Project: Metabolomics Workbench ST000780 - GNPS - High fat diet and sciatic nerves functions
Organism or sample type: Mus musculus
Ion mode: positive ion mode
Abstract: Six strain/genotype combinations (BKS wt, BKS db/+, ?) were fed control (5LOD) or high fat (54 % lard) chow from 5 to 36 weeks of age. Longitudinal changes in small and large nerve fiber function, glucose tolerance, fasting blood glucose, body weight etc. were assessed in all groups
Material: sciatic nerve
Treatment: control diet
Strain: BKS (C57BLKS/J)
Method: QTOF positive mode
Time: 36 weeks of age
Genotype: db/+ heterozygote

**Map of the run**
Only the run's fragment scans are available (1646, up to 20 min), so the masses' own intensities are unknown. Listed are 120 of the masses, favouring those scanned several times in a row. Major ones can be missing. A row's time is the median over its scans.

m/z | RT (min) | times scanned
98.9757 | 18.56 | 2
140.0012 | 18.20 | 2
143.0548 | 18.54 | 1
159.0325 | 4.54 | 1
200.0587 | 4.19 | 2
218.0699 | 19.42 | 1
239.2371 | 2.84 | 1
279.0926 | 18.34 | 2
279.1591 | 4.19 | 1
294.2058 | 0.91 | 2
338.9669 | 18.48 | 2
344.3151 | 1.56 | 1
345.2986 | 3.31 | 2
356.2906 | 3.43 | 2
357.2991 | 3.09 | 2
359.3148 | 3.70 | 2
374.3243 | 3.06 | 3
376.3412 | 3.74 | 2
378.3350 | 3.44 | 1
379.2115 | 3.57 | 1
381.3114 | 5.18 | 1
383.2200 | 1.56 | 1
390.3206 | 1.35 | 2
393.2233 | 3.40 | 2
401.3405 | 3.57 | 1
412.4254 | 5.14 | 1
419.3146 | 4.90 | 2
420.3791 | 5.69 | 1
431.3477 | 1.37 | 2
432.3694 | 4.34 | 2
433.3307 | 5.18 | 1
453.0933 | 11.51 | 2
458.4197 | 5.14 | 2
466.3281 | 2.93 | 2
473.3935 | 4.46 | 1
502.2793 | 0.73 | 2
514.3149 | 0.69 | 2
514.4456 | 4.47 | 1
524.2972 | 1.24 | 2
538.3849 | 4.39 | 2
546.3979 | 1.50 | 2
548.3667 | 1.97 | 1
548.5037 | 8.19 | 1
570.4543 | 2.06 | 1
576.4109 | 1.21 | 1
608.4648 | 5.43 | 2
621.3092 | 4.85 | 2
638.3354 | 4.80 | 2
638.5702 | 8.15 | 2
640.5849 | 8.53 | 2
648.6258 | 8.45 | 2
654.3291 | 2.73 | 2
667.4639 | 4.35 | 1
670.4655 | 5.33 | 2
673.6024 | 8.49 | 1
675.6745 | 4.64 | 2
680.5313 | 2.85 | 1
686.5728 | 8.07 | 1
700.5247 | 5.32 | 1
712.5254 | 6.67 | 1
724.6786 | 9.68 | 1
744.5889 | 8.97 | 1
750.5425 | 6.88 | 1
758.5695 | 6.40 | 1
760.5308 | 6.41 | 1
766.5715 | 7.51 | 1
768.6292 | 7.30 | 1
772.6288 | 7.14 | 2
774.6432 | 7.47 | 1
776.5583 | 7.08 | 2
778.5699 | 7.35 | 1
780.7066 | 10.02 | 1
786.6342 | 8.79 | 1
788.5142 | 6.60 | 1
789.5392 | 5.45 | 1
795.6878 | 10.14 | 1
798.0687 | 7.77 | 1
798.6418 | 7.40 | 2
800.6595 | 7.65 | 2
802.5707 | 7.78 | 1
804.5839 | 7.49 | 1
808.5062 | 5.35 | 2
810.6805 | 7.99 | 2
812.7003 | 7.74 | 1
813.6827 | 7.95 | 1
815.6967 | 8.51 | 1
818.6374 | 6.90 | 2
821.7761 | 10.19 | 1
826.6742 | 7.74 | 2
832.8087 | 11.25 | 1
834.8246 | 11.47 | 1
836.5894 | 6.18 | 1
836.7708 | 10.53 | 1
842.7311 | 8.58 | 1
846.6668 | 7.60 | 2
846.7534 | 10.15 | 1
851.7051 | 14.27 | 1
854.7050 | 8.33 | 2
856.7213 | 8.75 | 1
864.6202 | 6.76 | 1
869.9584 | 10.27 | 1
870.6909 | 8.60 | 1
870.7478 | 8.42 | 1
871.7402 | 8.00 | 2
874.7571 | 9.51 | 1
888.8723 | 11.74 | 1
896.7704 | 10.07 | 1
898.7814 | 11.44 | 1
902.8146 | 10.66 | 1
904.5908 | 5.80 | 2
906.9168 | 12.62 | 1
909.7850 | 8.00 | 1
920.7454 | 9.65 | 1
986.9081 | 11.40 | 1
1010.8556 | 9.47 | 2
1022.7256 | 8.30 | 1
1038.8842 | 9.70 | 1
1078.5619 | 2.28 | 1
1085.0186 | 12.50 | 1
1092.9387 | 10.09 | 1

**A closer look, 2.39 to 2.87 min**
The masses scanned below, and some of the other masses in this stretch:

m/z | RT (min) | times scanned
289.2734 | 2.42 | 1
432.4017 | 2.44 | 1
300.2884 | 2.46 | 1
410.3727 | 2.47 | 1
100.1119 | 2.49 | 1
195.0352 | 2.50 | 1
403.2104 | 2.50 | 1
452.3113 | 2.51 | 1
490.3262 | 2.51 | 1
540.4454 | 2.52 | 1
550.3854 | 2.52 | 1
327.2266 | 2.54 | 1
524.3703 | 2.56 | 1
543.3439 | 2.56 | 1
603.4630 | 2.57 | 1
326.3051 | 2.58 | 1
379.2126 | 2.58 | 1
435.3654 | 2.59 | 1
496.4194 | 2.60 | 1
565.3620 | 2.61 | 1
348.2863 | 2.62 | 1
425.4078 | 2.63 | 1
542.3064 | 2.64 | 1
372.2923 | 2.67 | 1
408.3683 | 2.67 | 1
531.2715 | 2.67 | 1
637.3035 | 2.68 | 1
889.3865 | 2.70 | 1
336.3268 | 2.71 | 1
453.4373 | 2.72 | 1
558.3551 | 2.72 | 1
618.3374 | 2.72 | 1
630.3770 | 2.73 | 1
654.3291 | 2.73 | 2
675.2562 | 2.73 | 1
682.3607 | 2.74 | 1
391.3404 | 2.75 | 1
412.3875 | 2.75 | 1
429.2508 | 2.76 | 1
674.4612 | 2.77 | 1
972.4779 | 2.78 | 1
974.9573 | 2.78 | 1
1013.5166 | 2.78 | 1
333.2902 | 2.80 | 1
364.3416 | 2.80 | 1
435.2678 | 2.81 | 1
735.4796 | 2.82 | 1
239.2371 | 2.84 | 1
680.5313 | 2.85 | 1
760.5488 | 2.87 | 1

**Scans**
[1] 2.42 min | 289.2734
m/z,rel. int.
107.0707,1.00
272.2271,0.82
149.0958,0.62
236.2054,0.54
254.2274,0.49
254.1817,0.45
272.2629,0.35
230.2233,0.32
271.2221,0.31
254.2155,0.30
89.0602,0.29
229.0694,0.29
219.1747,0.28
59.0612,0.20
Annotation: The ion is C17H37O3+. This scan alone may not settle the call.

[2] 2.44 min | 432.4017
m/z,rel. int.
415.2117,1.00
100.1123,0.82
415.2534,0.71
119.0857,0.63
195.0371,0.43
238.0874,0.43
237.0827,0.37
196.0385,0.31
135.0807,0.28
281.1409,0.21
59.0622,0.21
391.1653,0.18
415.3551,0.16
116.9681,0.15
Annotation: Small ions: 119.0857 C9H11+, 100.1123 C6H14N+. Formula: undetermined. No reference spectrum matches.

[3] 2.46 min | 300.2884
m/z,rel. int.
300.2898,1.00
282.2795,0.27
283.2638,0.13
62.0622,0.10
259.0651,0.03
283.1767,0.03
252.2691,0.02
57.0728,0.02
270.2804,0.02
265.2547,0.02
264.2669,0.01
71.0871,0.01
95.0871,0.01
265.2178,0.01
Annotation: Tentatively Palmitoylethanolamide, CCCCCCCCCCCCCCCC(=O)NCCO or a related isomer (C18H37NO2, [M+H]+). (p = 0.53).
Annotated peaks:
  300.2898 = C18H38NO2+ (precursor)
  283.2638 = C18H35O2+
  282.2795 = C18H36NO+
  270.2804 = C17H36NO+
  265.2547 = C18H33O+
  252.2691 = C17H34N+

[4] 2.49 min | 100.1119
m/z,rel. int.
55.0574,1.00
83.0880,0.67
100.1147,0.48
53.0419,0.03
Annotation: Ion formula probably C6H14N+. This scan alone may not settle the call.

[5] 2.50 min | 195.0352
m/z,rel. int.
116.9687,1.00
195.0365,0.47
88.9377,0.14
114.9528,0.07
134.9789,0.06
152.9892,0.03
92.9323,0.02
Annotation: Likely inorganic or metal-containing ion. (p = 0.80)

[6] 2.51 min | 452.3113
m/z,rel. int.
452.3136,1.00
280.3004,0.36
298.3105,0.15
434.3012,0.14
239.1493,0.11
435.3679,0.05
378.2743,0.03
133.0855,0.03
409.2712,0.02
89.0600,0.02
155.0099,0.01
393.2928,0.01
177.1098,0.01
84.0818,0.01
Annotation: Lipid LPE O-17:1 (C22H46NO6P, [M+H]+); chains and positions are not fixed. (p = 0.94).
Annotated peaks:
  452.3136 = C22H47NO6P+ (precursor)
  434.3012 = C22H45NO5P+
  409.2712 = C20H42O6P+
  298.3105 = C19H40NO+
  280.3004 = C19H38N+

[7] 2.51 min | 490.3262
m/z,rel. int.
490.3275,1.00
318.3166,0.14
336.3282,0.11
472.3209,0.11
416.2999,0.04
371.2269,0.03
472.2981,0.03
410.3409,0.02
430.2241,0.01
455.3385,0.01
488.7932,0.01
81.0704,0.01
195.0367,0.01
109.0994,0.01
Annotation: Small ions: 81.0704 C6H9+. Candidate ion formulas, none certain: C25H49NO6P+, score 0.40. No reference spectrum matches.

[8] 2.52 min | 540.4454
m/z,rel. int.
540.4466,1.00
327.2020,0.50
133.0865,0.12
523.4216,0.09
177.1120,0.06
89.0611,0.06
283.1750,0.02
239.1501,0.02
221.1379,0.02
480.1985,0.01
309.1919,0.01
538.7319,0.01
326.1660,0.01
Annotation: Ion C28H62NO8+, likely [M+NH4]+ of C28H58O8; structure open. (p = 0.87).
Annotated peaks:
  540.4466 = C28H62NO8+ (precursor)
  523.4216 = C28H59O8+
  327.2020 = C14H31O8+
  283.1750 = C12H27O7+
Candidates for C28H58O8 [M+NH4]+, with the chance of each:
  CCCCCCCCCCCCCCOCCOCCOCCOCCOCCOCCOCCO, p=0.26
  CCCCCCCCCCCCC(C)OCCOCCOCCOCCOCCOCCOCCO (in silico), p=0.06
  none of these, p=0.68

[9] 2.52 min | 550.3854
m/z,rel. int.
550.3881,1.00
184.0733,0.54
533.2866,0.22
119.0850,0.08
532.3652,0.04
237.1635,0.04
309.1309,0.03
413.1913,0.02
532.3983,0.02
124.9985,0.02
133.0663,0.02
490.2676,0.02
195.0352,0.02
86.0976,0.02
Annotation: Probably LPC 20:1, C28H56NO7P, as [M+H]+. (p = 0.75).
Annotated peaks:
  550.3881 = C28H57NO7P+ (precursor)
  237.1635 = C18H21+
  184.0733 = C5H15NO4P+
  119.0850 = C9H11+

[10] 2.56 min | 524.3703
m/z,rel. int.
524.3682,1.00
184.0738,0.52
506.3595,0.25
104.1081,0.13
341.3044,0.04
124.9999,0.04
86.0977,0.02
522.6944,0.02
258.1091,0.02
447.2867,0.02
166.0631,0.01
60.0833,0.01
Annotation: lysophosphatidylcholine; LPC 18:0; C26H54NO7P; [M+H]+. Branching and the place of the chain on the backbone are not determined.
Annotated peaks:
  524.3682 = C26H55NO7P+ (precursor)
  506.3595 = C26H53NO6P+
  341.3044 = C21H41O3+
  258.1091 = C8H21NO6P+
  184.0738 = C5H15NO4P+
  124.9999 = C2H6O4P+
  104.1081 = C5H14NO+

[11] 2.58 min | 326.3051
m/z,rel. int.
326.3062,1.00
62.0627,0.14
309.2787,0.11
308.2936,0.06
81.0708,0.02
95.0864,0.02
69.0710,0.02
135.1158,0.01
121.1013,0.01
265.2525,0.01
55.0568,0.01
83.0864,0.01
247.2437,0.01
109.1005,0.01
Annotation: The ion is C20H40NO2+. (p = 1.00). Likely class: Organonitrogen compounds.
Annotated peaks:
  326.3062 = C20H40NO2+ (precursor)
  309.2787 = C20H37O2+
  308.2936 = C20H38NO+
  265.2525 = C18H33O+
  247.2437 = C18H31+
  121.1013 = C9H13+
  109.1005 = C8H13+
  95.0864 = C7H11+
  83.0864 = C6H11+
  81.0708 = C6H9+

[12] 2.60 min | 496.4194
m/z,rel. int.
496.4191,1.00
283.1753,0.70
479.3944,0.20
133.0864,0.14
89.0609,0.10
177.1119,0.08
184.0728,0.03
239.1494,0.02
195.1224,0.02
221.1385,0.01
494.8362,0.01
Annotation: Ion C26H58NO7+, likely [M+NH4]+ of C26H54O7; structure open. (p = 0.99). Likely class: Organooxygen compounds.
Annotated peaks:
  496.4191 = C26H58NO7+ (precursor)
  479.3944 = C26H55O7+
  283.1753 = C12H27O7+

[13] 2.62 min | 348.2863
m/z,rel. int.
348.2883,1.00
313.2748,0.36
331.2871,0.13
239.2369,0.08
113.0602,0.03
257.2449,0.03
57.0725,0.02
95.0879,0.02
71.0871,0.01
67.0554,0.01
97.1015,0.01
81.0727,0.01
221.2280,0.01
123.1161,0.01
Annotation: A weak lead: NAE 18:1, C20H39NO2, [M+Na]+. Another ion of the same compound would help confirm this. (p = 0.63).
Annotated peaks:
  348.2883 = C20H39NNaO2+ (precursor)
  239.2369 = C16H31O+
  113.0602 = C6H9O2+

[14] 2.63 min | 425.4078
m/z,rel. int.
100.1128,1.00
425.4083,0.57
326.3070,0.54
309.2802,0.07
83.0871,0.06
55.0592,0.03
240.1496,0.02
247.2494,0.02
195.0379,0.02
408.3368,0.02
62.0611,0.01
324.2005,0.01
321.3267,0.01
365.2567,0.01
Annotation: The ion is C26H53N2O2+. (p = 0.93). Likely class: Fatty Acyls.
Annotated peaks:
  425.4083 = C26H53N2O2+ (precursor)
  326.3070 = C20H40NO2+
  309.2802 = C20H37O2+
  100.1128 = C6H14N+

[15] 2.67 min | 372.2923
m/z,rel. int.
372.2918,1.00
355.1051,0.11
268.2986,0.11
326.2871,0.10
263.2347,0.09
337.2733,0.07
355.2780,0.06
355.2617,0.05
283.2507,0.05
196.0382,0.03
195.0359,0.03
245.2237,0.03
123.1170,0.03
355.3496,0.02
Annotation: Neutral losses: CH2O2 to 326.2871. Small ions: 123.1170 C9H15+. Formula: undetermined. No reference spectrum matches.

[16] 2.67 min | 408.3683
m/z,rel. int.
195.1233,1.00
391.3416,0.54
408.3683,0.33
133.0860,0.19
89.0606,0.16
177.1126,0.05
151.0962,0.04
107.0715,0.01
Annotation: Tentatively 2-[2-[2-(2-tetradecoxyethoxy)ethoxy]ethoxy]ethanol, CCCCCCCCCCCCCCOCCOCCOCCOCCO or a related isomer (C22H46O5, [M+NH4]+). (p = 0.51). Likely class: Organooxygen compounds.
Annotated peaks:
  408.3683 = C22H50NO5+ (precursor)
  391.3416 = C22H47O5+
  195.1233 = C8H19O5+

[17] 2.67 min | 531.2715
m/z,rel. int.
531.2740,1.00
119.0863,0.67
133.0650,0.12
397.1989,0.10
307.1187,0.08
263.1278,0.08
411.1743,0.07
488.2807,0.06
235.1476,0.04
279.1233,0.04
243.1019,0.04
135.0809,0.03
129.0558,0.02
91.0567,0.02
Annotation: Ion formula probably C33H39O6+. Another ion of the same compound would help confirm this. (p = 0.58).
Annotated peaks:
  531.2740 = C33H39O6+ (precursor)
  307.1187 = C16H19O6+
  279.1233 = C15H19O5+
  263.1278 = C15H19O4+
  243.1019 = C15H15O3+
  235.1476 = C18H19+
  135.0809 = C9H11O+
  133.0650 = C9H9O+
  119.0863 = C9H11+

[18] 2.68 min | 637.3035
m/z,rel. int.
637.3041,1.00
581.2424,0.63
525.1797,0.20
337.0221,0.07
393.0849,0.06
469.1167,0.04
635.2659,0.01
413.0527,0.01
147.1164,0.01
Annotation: Ion formula probably C33H51O8P2+. Another ion of the same compound would help confirm this. (p = 0.76).
Annotated peaks:
  637.3041 = C33H51O8P2+ (precursor)
  581.2424 = C29H43O8P2+
  525.1797 = C25H35O8P2+
  469.1167 = C21H27O8P2+
  393.0849 = C15H23O8P2+

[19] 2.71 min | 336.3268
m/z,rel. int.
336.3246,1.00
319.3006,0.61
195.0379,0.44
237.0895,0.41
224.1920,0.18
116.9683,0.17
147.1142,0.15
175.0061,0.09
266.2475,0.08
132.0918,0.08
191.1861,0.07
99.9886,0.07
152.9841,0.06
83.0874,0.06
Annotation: Ion formula probably C22H42NO+. This scan alone may not settle the call.

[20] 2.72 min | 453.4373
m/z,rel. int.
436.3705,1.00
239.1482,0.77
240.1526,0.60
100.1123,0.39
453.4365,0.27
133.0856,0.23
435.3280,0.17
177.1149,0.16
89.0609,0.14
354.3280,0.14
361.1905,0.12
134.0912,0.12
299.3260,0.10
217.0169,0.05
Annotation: Small ions: 100.1123 C6H14N+, 89.0609 C4H9O2+. Formula: undetermined. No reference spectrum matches.

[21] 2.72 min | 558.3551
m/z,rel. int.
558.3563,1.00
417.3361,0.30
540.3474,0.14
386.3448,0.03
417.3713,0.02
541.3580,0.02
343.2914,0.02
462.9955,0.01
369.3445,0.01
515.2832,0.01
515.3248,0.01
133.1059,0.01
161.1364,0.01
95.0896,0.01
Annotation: Fragments are those of a lysophosphatidylethanolamine. Mass fits LPE 24:4, C29H52NO7P, as [M+H]+.
Annotated peaks:
  558.3563 = C29H53NO7P+ (precursor)
  540.3474 = C29H51NO6P+
  417.3713 = C28H49O2+
  417.3361 = C27H45O3+
  386.3448 = C26H44NO+

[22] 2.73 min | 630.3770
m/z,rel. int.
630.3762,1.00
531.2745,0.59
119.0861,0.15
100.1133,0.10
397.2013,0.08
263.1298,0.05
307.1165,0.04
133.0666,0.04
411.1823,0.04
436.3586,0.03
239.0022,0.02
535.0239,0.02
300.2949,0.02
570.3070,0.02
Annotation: Small ions: 119.0861 C9H11+, 100.1133 C6H14N+. Formula: undetermined. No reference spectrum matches.

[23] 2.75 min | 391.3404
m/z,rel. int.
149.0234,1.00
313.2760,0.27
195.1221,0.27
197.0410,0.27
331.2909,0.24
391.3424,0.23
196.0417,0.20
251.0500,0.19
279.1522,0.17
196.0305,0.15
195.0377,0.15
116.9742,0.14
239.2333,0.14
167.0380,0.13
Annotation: Appears at about the same time as scan 16, and together they fit one molecule, C22H46O5, as [M+NH4]+ there and [M+H]+ here. So this ion is probably C22H47O5+.

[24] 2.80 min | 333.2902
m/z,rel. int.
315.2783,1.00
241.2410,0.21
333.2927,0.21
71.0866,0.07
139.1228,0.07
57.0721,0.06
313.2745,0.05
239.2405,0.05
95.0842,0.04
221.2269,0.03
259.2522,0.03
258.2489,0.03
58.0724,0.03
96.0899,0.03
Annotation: Candidate ion formulas, none certain: C21H37N2O+, score 0.89. The first would be C21H36N2O as [M+H]+. Under C21H37N2O+: fragment formulas: 315.2783 C21H35N2+, 139.1228 C8H15N2+, 71.0866 C5H11+. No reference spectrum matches.

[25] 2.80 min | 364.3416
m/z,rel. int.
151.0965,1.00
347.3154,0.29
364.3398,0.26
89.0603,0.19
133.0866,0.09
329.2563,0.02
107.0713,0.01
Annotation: Tentatively 2-[2-(2-tetradecoxyethoxy)ethoxy]ethanol, CCCCCCCCCCCCCCOCCOCCOCCO or a related isomer (C20H42O4, [M+NH4]+). (p = 0.59). Likely class: Organooxygen compounds.
Annotated peaks:
  364.3398 = C20H46NO4+ (precursor)
  347.3154 = C20H43O4+
  151.0965 = C6H15O4+

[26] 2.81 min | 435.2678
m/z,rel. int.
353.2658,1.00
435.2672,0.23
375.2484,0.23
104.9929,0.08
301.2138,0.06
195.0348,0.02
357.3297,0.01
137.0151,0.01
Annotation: Neutral losses: C2H4O2 to 375.2484. Candidate ion formulas, none certain: C20H39N2O8+, score 0.18. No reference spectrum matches.

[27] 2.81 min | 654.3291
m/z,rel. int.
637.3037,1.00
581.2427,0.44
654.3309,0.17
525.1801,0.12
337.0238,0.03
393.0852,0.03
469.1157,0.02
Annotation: Tentatively CC(C)(C)c1ccc(OP2(=O)OCC3(CO2)COP(=O)(Oc2ccc(C(C)(C)C)cc2C(C)(C)C)OC3)c(C(C)(C)C)c1 (C33H50O8P2, [M+NH4]+). (p = 0.63).
Annotated peaks:
  654.3309 = C33H54NO8P2+ (precursor)
  637.3037 = C33H51O8P2+
  581.2427 = C29H43O8P2+
  525.1801 = C25H35O8P2+
Candidates for C33H50O8P2 [M+NH4]+, with the chance of each:
  CC(C)(C)c1ccc(OP2(=O)OCC3(CO2)COP(=O)(Oc2ccc(C(C)(C)C)cc2C(C)(C)C)OC3)c(C(C)(C)C)c1, p=0.63
  none of these, p=0.37

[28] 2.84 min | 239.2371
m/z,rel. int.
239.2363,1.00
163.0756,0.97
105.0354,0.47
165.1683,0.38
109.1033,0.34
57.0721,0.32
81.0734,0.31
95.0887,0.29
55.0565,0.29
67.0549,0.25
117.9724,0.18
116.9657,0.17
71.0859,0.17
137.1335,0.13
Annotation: The ion is C16H31O+. This scan alone may not settle the call. Much of the strong signal is not assigned to this ion.

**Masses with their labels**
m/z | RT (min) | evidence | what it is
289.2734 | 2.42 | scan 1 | probably C17H37O3+
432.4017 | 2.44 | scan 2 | unassigned
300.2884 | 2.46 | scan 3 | tentatively Palmitoylethanolamide or an isomer, C18H37NO2 [M+H]+
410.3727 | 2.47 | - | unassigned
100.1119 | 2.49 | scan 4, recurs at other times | tentatively C6H14N+ (perhaps background, or a peak's tail)
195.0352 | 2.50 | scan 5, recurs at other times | probably an inorganic or metal-containing ion (perhaps background, or a peak's tail)
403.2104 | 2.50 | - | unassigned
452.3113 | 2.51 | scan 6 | LPE O-17:1, C22H46NO6P [M+H]+
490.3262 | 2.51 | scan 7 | unassigned
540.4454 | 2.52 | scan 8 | probably C28H58O8 [M+NH4]+
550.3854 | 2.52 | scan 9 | likely LPC 20:1, C28H56NO7P [M+H]+
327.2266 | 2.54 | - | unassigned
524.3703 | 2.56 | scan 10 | LPC 18:0, C26H54NO7P [M+H]+
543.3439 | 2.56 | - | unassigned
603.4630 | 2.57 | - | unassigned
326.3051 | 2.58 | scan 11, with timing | probably [M+H]+ of the molecule that gives 348.2863 (tentatively NAE 18:1)
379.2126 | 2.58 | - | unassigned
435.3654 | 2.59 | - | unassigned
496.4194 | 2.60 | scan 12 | probably C26H54O7 [M+NH4]+
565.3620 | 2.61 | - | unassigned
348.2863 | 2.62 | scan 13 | tentatively NAE 18:1, C20H39NO2 [M+Na]+
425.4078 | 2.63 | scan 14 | C26H53N2O2+
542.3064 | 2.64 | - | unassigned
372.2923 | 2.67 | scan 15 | unassigned
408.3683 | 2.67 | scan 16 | tentatively 2-[2-[2-(2-tetradecoxyethoxy)ethoxy]ethoxy]ethanol or an isomer, C22H46O5 [M+NH4]+, usually a lab contaminant
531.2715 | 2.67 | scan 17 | tentatively C33H39O6+
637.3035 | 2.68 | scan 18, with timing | probably [M+H]+ of the molecule that gives 654.3291 (C33H50O8P2), usually a lab contaminant
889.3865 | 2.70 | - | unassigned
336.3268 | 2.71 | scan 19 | tentatively C22H42NO+
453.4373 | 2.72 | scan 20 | unassigned
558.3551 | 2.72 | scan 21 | LPE 24:4, C29H52NO7P [M+H]+
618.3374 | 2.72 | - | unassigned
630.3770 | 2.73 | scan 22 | unassigned
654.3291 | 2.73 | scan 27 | tentatively CC(C)(C)c1ccc(OP2(=O)OCC3(CO2)COP(=O)(Oc2ccc(C(C)(C)C)cc2C(C)(C)C)OC3)c(C(C)(C)C)c1, C33H50O8P2 [M+NH4]+, usually a lab contaminant
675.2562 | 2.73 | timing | probably [M+K]+ of the molecule that gives 654.3291 (C33H50O8P2), usually a lab contaminant
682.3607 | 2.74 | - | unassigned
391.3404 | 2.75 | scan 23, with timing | probably [M+H]+ of the molecule that gives 408.3683 (C22H46O5), usually a lab contaminant
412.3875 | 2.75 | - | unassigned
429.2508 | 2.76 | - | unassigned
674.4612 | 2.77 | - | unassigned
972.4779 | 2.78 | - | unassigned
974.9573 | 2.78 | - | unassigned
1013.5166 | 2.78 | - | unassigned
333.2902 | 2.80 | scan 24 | unassigned
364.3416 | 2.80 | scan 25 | tentatively 2-[2-(2-tetradecoxyethoxy)ethoxy]ethanol or an isomer, C20H42O4 [M+NH4]+, usually a lab contaminant
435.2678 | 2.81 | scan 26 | unassigned
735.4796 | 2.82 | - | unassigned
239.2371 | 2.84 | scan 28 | probably C16H31O+ (the spectrum may be mixed)
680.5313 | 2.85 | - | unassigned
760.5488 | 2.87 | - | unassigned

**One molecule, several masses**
- At 2.62 min, 2 masses probably come from one molecule, tentatively NAE 18:1 (C20H39NO2): 348.2863 [M+Na]+ and 326.3051 [M+H]+.
- At 2.67 min, 2 masses probably come from one molecule, tentatively 2-[2-[2-(2-tetradecoxyethoxy)ethoxy]ethoxy]ethanol or an isomer (C22H46O5), usually a lab contaminant: 408.3683 [M+NH4]+ and 391.3404 [M+H]+.
- At 2.73 min, 3 masses probably come from one molecule, tentatively CC(C)(C)c1ccc(OP2(=O)OCC3(CO2)COP(=O)(Oc2ccc(C(C)(C)C)cc2C(C)(C)C)OC3)c(C(C)(C)C)c1 (C33H50O8P2), usually a lab contaminant: 654.3291 [M+NH4]+, 637.3035 [M+H]+ and 675.2562 [M+K]+.